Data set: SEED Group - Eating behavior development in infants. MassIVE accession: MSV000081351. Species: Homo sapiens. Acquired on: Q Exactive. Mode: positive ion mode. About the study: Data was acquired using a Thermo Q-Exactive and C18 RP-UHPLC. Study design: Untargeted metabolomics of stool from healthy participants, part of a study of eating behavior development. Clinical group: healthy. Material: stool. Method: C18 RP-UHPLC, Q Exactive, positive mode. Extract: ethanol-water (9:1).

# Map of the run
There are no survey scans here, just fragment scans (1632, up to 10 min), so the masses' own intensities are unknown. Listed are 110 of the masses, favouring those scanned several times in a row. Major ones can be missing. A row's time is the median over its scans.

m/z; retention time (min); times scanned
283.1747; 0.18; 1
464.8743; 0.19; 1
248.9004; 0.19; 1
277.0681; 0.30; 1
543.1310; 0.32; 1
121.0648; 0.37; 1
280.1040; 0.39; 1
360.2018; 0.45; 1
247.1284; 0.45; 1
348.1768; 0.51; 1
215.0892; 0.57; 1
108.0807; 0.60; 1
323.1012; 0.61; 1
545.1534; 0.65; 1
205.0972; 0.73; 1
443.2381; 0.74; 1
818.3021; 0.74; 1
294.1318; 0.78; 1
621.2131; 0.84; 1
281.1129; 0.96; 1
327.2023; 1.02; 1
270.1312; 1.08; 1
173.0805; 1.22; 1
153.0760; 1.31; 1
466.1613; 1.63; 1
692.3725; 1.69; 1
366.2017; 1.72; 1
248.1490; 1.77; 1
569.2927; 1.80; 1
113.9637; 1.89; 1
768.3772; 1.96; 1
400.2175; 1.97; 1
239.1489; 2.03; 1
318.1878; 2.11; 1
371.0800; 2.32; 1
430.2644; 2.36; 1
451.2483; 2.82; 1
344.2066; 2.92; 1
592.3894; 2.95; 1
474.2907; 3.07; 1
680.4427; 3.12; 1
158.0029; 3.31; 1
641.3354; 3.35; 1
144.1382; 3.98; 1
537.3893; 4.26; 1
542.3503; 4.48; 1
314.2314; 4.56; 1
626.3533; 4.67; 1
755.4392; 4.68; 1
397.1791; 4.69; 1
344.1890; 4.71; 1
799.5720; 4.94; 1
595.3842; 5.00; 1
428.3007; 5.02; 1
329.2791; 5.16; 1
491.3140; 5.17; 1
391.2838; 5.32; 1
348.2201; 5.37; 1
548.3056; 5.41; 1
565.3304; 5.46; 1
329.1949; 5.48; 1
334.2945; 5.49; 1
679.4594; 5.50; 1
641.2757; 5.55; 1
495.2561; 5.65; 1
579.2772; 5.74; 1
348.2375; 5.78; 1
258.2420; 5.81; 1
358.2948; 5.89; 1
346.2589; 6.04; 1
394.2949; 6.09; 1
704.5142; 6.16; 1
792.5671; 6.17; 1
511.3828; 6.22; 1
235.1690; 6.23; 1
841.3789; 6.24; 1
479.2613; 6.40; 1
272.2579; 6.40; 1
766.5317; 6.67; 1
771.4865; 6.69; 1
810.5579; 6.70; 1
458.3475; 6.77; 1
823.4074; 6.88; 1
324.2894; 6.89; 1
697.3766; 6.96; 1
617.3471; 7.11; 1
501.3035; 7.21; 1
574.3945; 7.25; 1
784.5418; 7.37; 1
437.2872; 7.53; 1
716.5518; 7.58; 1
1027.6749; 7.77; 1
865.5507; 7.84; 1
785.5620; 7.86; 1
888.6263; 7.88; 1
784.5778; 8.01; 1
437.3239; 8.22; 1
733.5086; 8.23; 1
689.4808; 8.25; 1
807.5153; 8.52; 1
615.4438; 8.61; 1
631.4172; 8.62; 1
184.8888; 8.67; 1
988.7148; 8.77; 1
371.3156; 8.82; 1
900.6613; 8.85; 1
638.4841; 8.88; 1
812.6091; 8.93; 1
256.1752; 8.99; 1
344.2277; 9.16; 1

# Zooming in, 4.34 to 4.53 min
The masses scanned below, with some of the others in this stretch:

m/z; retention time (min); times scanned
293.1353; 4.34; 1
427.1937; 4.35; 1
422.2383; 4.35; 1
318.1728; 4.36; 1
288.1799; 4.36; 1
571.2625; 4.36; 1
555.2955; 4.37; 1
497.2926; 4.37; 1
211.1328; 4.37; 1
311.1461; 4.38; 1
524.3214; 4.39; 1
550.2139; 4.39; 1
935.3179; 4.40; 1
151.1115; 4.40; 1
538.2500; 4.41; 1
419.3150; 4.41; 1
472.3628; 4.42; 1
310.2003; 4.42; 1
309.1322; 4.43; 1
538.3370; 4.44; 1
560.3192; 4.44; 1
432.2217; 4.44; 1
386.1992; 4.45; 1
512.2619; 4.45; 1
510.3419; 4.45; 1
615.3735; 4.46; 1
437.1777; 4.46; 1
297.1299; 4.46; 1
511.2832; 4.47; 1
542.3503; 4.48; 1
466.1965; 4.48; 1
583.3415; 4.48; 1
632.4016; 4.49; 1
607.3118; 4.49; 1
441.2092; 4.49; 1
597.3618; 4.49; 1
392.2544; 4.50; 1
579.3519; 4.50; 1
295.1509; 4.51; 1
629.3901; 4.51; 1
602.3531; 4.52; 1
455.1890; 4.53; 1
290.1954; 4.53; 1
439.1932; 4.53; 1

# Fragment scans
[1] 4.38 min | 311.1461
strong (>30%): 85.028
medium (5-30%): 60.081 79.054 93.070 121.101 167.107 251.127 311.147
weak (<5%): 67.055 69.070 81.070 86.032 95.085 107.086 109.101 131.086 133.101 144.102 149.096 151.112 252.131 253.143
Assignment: C14H24NaO6+; most likely C14H24O6 as [M+Na]+. No structure assigned.
Peak assignments: 79.054: C6H7+; 81.070: C6H9+; 85.028: C4H5O2+; 93.070: C7H9+; 121.101: C9H13+ (C5H11NaO6 lost); 149.096: C10H13O+; 167.107: C10H15O2+ (C4H9NaO4 lost); 251.127: C14H19O4+; 311.147: precursor

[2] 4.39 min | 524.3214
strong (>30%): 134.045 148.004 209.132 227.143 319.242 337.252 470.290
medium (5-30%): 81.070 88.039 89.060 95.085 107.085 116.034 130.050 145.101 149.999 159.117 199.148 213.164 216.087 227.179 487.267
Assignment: C28H45NO8, [M+H]+: Asp-CA or an isomer (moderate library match). CC(CCC(=O)NC(CC(=O)O)C(=O)O)C1CCC2C3C(O)CC4CC(O)CCC4(C)C3CC(O)C12C Could also be Asp-bMCA (CC(CCC(=O)NC(CC(=O)O)C(=O)O)C1CCC2C3C(O)C(O)C4CC(O)CCC4(C)C3CCC12C).
Peak assignments: 88.039: C3H6NO2+; 95.085: C7H11+; 107.085: C8H11+; 116.034: C4H6NO3+; 134.045: C4H8NO4+; 145.101: C11H13+; 159.117: C12H15+; 199.148: C15H19+; 209.132: C16H17+; 213.164: C16H21+; 216.087: C9H14NO5+; 227.143: C16H19O+; 227.179: C17H23+; 470.290: C28H40NO5+ (3 H2O lost)

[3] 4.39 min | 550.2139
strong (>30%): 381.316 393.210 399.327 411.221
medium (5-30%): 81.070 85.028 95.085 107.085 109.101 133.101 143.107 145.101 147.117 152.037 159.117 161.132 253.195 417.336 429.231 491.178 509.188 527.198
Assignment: Fragments with one fitting formula: 161.132 C12H17+, 159.117 C12H15+, 147.117 C11H15+, 145.101 C11H13+, 143.107 C8H15O2+, 109.101 C8H13+, 107.085 C8H11+, 95.085 C7H11+, 85.028 C4H5O2+, 81.070 C6H9+. Formula: undetermined. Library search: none.

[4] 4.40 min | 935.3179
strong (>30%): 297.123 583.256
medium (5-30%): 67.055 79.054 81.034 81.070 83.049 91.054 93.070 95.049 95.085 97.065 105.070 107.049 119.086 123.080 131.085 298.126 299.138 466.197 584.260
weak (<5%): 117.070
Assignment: Fragments with one fitting formula: 131.085 C10H11+, 123.080 C8H11O+, 119.086 C9H11+, 107.049 C7H7O+, 105.070 C8H9+, 97.065 C6H9O+, 95.085 C7H11+, 95.049 C6H7O+, 93.070 C7H9+, 91.054 C7H7+, 83.049 C5H7O+, 81.070 C6H9+, 81.034 C5H5O+, 79.054 C6H7+, 67.055 C5H7+. Formula: undetermined. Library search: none.

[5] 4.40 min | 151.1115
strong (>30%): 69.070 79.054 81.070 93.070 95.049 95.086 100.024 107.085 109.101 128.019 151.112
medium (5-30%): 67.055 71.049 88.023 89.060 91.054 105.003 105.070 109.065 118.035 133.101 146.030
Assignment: Ion formula C10H15O+; adduct and structure open.
Peak assignments: 67.055: C5H7+ (C5H8O lost); 69.070: C5H9+ (C5H6O lost); 71.049: C4H7O+ (C6H8 lost); 79.054: C6H7+ (C4H8O lost); 81.070: C6H9+ (C4H6O lost); 91.054: C7H7+ (C3H8O lost); 93.070: C7H9+ (C3H6O lost); 95.049: C6H7O+ (C4H8 lost); 95.086: C7H11+ (C3H4O lost); 105.070: C8H9+ (C2H6O lost); 107.085: C8H11+ (C2H4O lost); 109.065: C7H9O+ (C3H6 lost); 109.101: C8H13+ (C2H2O lost); 151.112: precursor

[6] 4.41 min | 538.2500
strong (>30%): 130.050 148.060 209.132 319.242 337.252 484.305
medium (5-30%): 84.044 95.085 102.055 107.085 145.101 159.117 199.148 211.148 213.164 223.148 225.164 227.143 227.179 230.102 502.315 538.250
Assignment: Fragments with one fitting formula: 159.117 C12H15+, 145.101 C11H13+, 130.050 C5H8NO3+, 107.085 C8H11+, 102.055 C4H8NO2+, 95.085 C7H11+, 84.044 C4H6NO+. Formula: undetermined. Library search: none.

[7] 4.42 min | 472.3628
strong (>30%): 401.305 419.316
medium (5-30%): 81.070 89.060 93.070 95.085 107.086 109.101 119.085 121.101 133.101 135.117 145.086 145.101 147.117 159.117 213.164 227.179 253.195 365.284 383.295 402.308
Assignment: C26H50NO6+; most likely C26H46O6 as [M+NH4]+. No structure assigned.
Ranked candidates for C26H46O6 [M+NH4]+: 27-Norcholestanehexol, CC(CCC(O)C(O)CO)C1CCC2C3C(O)CC4CC(O)CCC4(C)C3CC(O)C12C: 0.44; other: 0.56
Peak assignments: 81.070: C6H9+; 93.070: C7H9+; 95.085: C7H11+; 107.086: C8H11+; 109.101: C8H13+; 119.085: C9H11+; 121.101: C9H13+; 135.117: C10H15+; 145.086: C7H13O3+; 145.101: C11H13+; 147.117: C11H15+; 159.117: C12H15+; 213.164: C16H21+; 227.179: C17H23+; 253.195: C19H25+; 383.295: C26H39O2+; 401.305: C26H41O3+; 419.316: C26H43O4+ (2 H2O + NH3 lost)

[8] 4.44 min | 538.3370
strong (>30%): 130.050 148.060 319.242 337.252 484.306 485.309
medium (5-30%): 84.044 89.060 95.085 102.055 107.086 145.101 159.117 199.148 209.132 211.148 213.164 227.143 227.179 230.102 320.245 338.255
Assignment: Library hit: Glu-CA; C29H47NO8; [M+H]+; CC(CCC(=O)NC(CCC(=O)O)C(=O)O)C1CCC2C3C(O)CC4CC(O)CCC4(C)C3CC(O)C12C.
Peak assignments: 84.044: C4H6NO+; 95.085: C7H11+; 102.055: C4H8NO2+; 107.086: C8H11+; 130.050: C5H8NO3+; 145.101: C11H13+; 148.060: C5H10NO4+ (piece *NC(CCC(=O)O)C(=O)O); 159.117: C12H15+; 199.148: C15H19+; 209.132: C16H17+; 211.148: C16H19+; 213.164: C16H21+; 227.143: C16H19O+; 227.179: C17H23+; 230.102: C10H16NO5+ (piece *C(C)CCC(=O)NC(CCC(=O)O)C(=O)O); 484.306: C29H42NO5+ (3 H2O lost); 485.309: C26H45O8+ (C3H3N lost)

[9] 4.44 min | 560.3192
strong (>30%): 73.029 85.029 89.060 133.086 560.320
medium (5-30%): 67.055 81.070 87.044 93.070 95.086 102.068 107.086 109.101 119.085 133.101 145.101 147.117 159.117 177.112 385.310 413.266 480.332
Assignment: Comes out with scan 8, and together they fit one molecule, C29H47NO8, as [M+H]+ there and [M+Na]+ here. From this scan alone: Fragments with one fitting formula: 159.117 C12H15+, 147.117 C11H15+, 145.101 C11H13+, 119.085 C9H11+, 109.101 C8H13+, 107.086 C8H11+, 95.086 C7H11+, 93.070 C7H9+, 89.060 C4H9O2+, 87.044 C4H7O2+, 85.029 C4H5O2+, 81.070 C6H9+, 73.029 C3H5O2+, 67.055 C5H7+. Candidate ion formulas, none certain: C29H47NNaO8+, score 0.23. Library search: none.

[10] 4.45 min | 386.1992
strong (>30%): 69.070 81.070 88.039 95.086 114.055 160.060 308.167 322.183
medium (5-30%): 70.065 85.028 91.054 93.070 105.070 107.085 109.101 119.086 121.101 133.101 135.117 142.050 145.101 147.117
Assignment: Tentative composition C19H32NO5S+.
Peak assignments: 69.070: C5H9+; 70.065: C4H8N+; 81.070: C6H9+; 85.028: C4H5O2+; 88.039: C3H6NO2+; 91.054: C7H7+; 93.070: C7H9+; 95.086: C7H11+; 105.070: C8H9+; 107.085: C8H11+; 109.101: C8H13+; 114.055: C5H8NO2+; 119.086: C9H11+; 121.101: C9H13+; 135.117: C10H15+; 142.050: C6H8NO3+; 145.101: C11H13+; 147.117: C11H15+; 160.060: C6H10NO4+; 308.167: C17H26NO2S+ (C2H6O3 lost); 322.183: C18H28NO2S+ (CH2O2 + H2O lost)

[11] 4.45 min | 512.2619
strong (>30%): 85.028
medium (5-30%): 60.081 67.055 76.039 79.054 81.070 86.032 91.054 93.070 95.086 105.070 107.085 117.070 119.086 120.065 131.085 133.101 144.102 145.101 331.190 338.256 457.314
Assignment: Tentative composition C27H39NNaO7+. This ion alone may not settle the call.
Peak assignments: 60.081: C3H10N+; 67.055: C5H7+; 76.039: C2H6NO2+; 79.054: C6H7+; 81.070: C6H9+; 85.028: C4H5O2+; 91.054: C7H7+; 93.070: C7H9+; 95.086: C7H11+; 105.070: C8H9+; 107.085: C8H11+; 117.070: C9H9+; 119.086: C9H11+; 120.065: C4H10NO3+; 131.085: C10H11+; 144.102: C7H14NO2+; 145.101: C11H13+; 331.190: C20H27O4+ (C7H12NNaO3 lost)

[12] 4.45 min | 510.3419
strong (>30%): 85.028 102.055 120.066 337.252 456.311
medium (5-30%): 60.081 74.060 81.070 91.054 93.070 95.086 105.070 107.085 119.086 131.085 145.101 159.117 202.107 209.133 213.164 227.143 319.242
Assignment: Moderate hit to Thr-CA, N(C(=O)CCC(C)C1CCC2C3C(O)CC4CC(O)CCC4(C)C3CC(O)C12C)C(C(=O)O)C(C)O; C28H47NO7 as [M+H]+. The formula is firmer than the structure. Could also be Thr-bMCA (CC(O)C(NC(=O)CCC(C)C1CCC2C3C(O)C(O)C4CC(O)CCC4(C)C3CCC12C)C(=O)O).
Peak assignments: 81.070: C6H9+; 95.086: C7H11+; 102.055: C4H8NO2+; 105.070: C8H9+; 107.085: C8H11+; 119.086: C9H11+; 120.066: C4H10NO3+; 145.101: C11H13+; 159.117: C12H15+; 202.107: C9H16NO4+; 209.133: C16H17+; 213.164: C16H21+; 227.143: C16H19O+; 456.311: C28H42NO4+ (3 H2O lost)

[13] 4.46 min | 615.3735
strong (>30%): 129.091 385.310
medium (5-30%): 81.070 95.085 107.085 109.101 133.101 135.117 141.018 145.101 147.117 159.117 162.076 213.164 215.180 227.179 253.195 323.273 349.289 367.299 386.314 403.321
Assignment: C32H55O11+; most likely C32H54O11 as [M+H]+. No structure assigned.
Peak assignments: 81.070: C6H9+; 95.085: C7H11+; 107.085: C8H11+; 109.101: C8H13+; 129.091: C7H13O2+; 135.117: C10H15+; 141.018: C6H5O4+; 145.101: C11H13+; 147.117: C11H15+; 159.117: C12H15+; 213.164: C16H21+; 215.180: C16H23+; 227.179: C17H23+; 253.195: C19H25+; 323.273: C24H35+; 385.310: C26H41O2+; 403.321: C26H43O3+

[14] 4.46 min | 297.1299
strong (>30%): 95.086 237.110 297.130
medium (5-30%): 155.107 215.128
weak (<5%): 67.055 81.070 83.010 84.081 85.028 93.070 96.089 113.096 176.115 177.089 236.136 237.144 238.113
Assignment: C13H22NaO6+; most likely C13H22O6 as [M+Na]+. No structure assigned.
Ranked candidates for C13H22O6 [M+Na]+: (3,5-diacetyloxy-2,4-dimethylpentyl) acetate, CC(=O)OCC(C)C(OC(C)=O)C(C)COC(C)=O: 0.05; 2,2-bis(acetyloxymethyl)pentyl acetate, CCCC(COC(C)=O)(COC(C)=O)COC(C)=O: 0.05; 4,7-diacetyloxyheptyl acetate, CC(=O)OCCCC(CCCOC(C)=O)OC(C)=O: 0.04; other: 0.86
Peak assignments: 67.055: C5H7+; 95.086: C7H11+; 155.107: C9H15O2+ (C4H7NaO4 lost); 215.128: C11H19O4+ (C2H3NaO2 lost); 237.110: C11H18NaO4+ (C2H4O2 lost); 297.130: precursor

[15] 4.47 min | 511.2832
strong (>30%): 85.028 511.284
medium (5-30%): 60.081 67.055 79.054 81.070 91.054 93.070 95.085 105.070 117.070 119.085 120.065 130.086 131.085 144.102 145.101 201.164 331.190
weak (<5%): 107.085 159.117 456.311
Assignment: Fragments with one fitting formula: 145.101 C11H13+, 144.102 C7H14NO2+, 131.085 C10H11+, 130.086 C6H12NO2+, 120.065 C4H10NO3+, 119.085 C9H11+, 117.070 C9H9+, 105.070 C8H9+, 95.085 C7H11+, 93.070 C7H9+, 91.054 C7H7+, 85.028 C4H5O2+, 81.070 C6H9+, 79.054 C6H7+, 67.055 C5H7+, 60.081 C3H10N+. Candidate ion formulas, none certain: C26H43N2O6S+, score 0.47. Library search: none.

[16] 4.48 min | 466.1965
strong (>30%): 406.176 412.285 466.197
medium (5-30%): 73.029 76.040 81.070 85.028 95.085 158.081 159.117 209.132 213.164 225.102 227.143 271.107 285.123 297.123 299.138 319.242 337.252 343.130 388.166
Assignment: Tentative composition C25H28N3O6+.
Ranked candidates for C25H27N3O6 [M+H]+: Uroerythrin, C=CC1=C(C)C(=O)N=C1C=c1[nH]c(=Cc2[nH]c(O)c(C)c2CCC(=O)O)c(CCC(=O)O)c1C: 0.07; C=CC1=C(C)C(=Cc2[nH]c(C=C3NC(=O)C(C)=C3CCC(=O)O)c(CCC(=O)O)c2C)NC1=O: 0.05; C=CC1=C(C)C(=O)NC1=Cc1[nH]c(C=C2NC(=O)C(C)=C2CCC(=O)O)c(CCC(=O)O)c1C: 0.04; C=CC1=C(C)C(C=c2[nH]c(=Cc3[nH]c(O)c(C)c3CCC(=O)O)c(CCC(=O)O)c2C)=NC1=O: 0.04; other: 0.80
Peak assignments: 73.029: C3H5O2+; 76.040: C2H6NO2+; 81.070: C6H9+; 85.028: C4H5O2+; 95.085: C7H11+; 158.081: C7H12NO3+; 159.117: C12H15+; 209.132: C16H17+; 213.164: C16H21+; 225.102: C14H13N2O+; 227.143: C16H19O+; 271.107: C15H15N2O3+ (C10H13NO3 lost); 285.123: C16H17N2O3+ (C9H11NO3 lost); 297.123: C17H17N2O3+ (C8H11NO3 lost); 299.138: C17H19N2O3+ (C8H9NO3 lost); 343.130: C18H19N2O5+ (C7H9NO lost); 388.166: C23H22N3O3+ (C2H6O3 lost); 406.176: C23H24N3O4+ (C2H4O2 lost); 466.197: precursor

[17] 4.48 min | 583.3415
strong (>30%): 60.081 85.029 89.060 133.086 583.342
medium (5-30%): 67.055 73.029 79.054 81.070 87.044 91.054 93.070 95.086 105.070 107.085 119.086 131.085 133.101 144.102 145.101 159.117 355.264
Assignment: Fragments with one fitting formula: 159.117 C12H15+, 145.101 C11H13+, 144.102 C7H14NO2+, 131.085 C10H11+, 119.086 C9H11+, 107.085 C8H11+, 105.070 C8H9+, 95.086 C7H11+, 93.070 C7H9+, 91.054 C7H7+, 89.060 C4H9O2+, 87.044 C4H7O2+, 85.029 C4H5O2+, 81.070 C6H9+, 79.054 C6H7+, 73.029 C3H5O2+, 67.055 C5H7+, 60.081 C3H10N+. Candidate ion formulas, none certain: C30H51N2O7S+, score 0.19. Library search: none.

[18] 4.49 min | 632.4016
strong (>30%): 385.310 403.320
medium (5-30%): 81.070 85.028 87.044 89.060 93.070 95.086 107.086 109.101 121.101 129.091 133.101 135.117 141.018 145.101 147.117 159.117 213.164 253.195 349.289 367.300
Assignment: Appears at about the same time as scan 13, and the two masses fit one molecule, C32H54O11, as [M+H]+ there and [M+NH4]+ here. So this ion is probably C32H58NO11+.
Peak assignments: 81.070: C6H9+; 85.028: C4H5O2+; 87.044: C4H7O2+; 89.060: C4H9O2+; 93.070: C7H9+; 95.086: C7H11+; 107.086: C8H11+; 109.101: C8H13+; 121.101: C9H13+; 129.091: C7H13O2+; 135.117: C10H15+; 141.018: C6H5O4+; 145.101: C11H13+; 147.117: C11H15+; 159.117: C12H15+; 213.164: C16H21+; 253.195: C19H25+; 403.320: C26H43O3+

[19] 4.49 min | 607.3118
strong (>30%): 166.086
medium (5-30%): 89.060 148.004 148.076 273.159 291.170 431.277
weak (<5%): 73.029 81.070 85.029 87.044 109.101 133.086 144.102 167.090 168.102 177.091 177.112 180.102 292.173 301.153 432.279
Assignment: Tentative composition C33H43N4O7+.
Peak assignments: 148.076: C9H10NO+; 166.086: C9H12NO2+; 273.159: C16H21N2O2+; 291.170: C16H23N2O3+

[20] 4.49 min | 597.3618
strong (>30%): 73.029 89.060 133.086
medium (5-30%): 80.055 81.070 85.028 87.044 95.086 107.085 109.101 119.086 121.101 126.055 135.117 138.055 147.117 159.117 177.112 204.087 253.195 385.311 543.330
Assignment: Tentative composition C32H53O10+.
Peak assignments: 73.029: C3H5O2+; 81.070: C6H9+; 85.028: C4H5O2+; 87.044: C4H7O2+; 89.060: C4H9O2+; 95.086: C7H11+; 107.085: C8H11+; 109.101: C8H13+; 119.086: C9H11+; 121.101: C9H13+; 135.117: C10H15+; 147.117: C11H15+; 159.117: C12H15+; 177.112: C8H17O4+; 253.195: C19H25+; 385.311: C26H41O2+; 543.330: C32H47O7+ (3 H2O lost)

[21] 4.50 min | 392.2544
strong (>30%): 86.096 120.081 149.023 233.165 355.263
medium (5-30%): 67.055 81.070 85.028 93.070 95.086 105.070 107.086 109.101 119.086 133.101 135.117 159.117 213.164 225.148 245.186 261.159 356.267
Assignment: C21H34N3O4+; most likely C21H33N3O4 as [M+H]+. No structure assigned.
Ranked candidates for C21H33N3O4 [M+H]+: Phe-Leu-Ile, CCC(C)C(NC(=O)C(CC(C)C)NC(=O)C(N)Cc1ccccc1)C(=O)O: 0.04; Phe-Ile-Leu, CCC(C)C(NC(=O)C(N)Cc1ccccc1)C(=O)NC(CC(C)C)C(=O)O: 0.04; Ile-Phe-Ile, CCC(C)C(N)C(=O)NC(Cc1ccccc1)C(=O)NC(C(=O)O)C(C)CC: 0.04; Leu-Phe-Leu, CC(C)CC(N)C(=O)NC(Cc1ccccc1)C(=O)NC(CC(C)C)C(=O)O: 0.04; other: 0.84
Peak assignments: 67.055: C5H7+; 81.070: C6H9+; 85.028: C4H5O2+; 86.096: C5H12N+; 93.070: C7H9+; 95.086: C7H11+; 105.070: C8H9+; 107.086: C8H11+; 109.101: C8H13+; 119.086: C9H11+; 120.081: C8H10N+; 135.117: C10H15+; 149.023: C8H5O3+; 159.117: C12H15+; 213.164: C16H21+ (C5H13N3O4 lost); 225.148: C13H21O3+ (C8H13N3O lost); 233.165: C14H21N2O+ (C7H13NO3 lost); 245.186: C12H25N2O3+ (C9H9NO lost); 261.159: C15H21N2O2+ (C6H13NO2 lost)

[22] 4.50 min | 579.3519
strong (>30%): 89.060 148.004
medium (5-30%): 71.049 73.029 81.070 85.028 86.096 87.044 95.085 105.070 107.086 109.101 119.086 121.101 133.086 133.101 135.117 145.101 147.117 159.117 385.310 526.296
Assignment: Fragments with one fitting formula: 159.117 C12H15+, 147.117 C11H15+, 145.101 C11H13+, 135.117 C10H15+, 121.101 C9H13+, 119.086 C9H11+, 109.101 C8H13+, 107.086 C8H11+, 105.070 C8H9+, 95.085 C7H11+, 89.060 C4H9O2+, 87.044 C4H7O2+, 86.096 C5H12N+, 85.028 C4H5O2+, 81.070 C6H9+, 73.029 C3H5O2+, 71.049 C4H7O+. Formula: undetermined. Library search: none.

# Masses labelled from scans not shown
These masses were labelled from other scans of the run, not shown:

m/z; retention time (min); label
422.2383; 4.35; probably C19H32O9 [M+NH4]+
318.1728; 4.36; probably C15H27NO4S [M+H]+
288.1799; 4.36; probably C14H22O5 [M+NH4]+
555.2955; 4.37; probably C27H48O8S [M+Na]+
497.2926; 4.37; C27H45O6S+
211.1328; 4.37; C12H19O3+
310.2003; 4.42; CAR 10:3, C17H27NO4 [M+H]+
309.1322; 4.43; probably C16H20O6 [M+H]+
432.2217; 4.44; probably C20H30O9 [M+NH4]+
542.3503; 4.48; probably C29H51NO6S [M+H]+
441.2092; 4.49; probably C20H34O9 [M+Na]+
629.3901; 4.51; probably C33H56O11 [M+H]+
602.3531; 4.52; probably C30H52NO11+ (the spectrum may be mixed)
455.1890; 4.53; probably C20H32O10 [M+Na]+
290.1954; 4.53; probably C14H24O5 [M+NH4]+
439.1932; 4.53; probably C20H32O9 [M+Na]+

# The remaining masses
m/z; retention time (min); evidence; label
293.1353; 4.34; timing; probably [M+Na]+ of the molecule that gives 288.1799 (C14H22O5)
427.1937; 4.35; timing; probably [M+Na]+ of the molecule that gives 422.2383 (C19H32O9)
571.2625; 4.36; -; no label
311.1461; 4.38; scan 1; probably C14H24O6 [M+Na]+
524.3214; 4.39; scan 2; tentatively Asp-CA or an isomer, C28H45NO8 [M+H]+
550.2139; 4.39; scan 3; no label
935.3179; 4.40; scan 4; no label
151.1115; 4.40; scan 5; C10H15O+
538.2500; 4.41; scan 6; no label
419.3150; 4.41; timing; probably [M+H-2H2O]+ of the molecule that gives 472.3628 (C26H46O6)
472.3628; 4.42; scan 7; probably C26H46O6 [M+NH4]+
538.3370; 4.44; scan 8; putatively Glu-CA, C29H47NO8 [M+H]+
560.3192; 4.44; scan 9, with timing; probably [M+Na]+ of the molecule that gives 538.3370 (putatively Glu-CA)
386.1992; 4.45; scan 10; tentatively C19H32NO5S+
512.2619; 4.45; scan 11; tentatively C27H39NNaO7+
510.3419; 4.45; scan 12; tentatively Thr-CA or an isomer, C28H47NO7 [M+H]+
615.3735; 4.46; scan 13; probably C32H54O11 [M+H]+
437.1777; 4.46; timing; probably [M+Na]+ of the molecule that gives 432.2217 (C20H30O9)
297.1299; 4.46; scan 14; probably C13H22O6 [M+Na]+
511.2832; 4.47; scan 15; no label
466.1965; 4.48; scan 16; tentatively C25H28N3O6+
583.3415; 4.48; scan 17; no label
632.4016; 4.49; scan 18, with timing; probably [M+NH4]+ of the molecule that gives 615.3735 (C32H54O11)
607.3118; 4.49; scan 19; tentatively C33H43N4O7+
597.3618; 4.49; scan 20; tentatively C32H53O10+
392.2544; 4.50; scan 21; probably C21H33N3O4 [M+H]+
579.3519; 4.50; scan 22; no label
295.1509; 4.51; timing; probably [M+Na]+ of the molecule that gives 290.1954 (C14H24O5)

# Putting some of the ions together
- At 4.35 min, 2 masses probably come from one molecule, C19H32O9: 422.2383 [M+NH4]+ and 427.1937 [M+Na]+.
- At 4.36 min, 2 masses probably come from one molecule, C14H22O5: 288.1799 [M+NH4]+ and 293.1353 [M+Na]+.
- At 4.42 min, 2 masses probably come from one molecule, C26H46O6: 472.3628 [M+NH4]+ and 419.3150 [M+H-2H2O]+.
- At 4.44 min, 2 masses probably come from one molecule, putatively Glu-CA (C29H47NO8): 538.3370 [M+H]+ and 560.3192 [M+Na]+.
- At 4.44 min, 2 masses probably come from one molecule, C20H30O9: 432.2217 [M+NH4]+ and 437.1777 [M+Na]+.
- At 4.46 min, 2 masses probably come from one molecule, C32H54O11: 615.3735 [M+H]+ and 632.4016 [M+NH4]+.
- At 4.53 min, 2 masses probably come from one molecule, C14H24O5: 290.1954 [M+NH4]+ and 295.1509 [M+Na]+.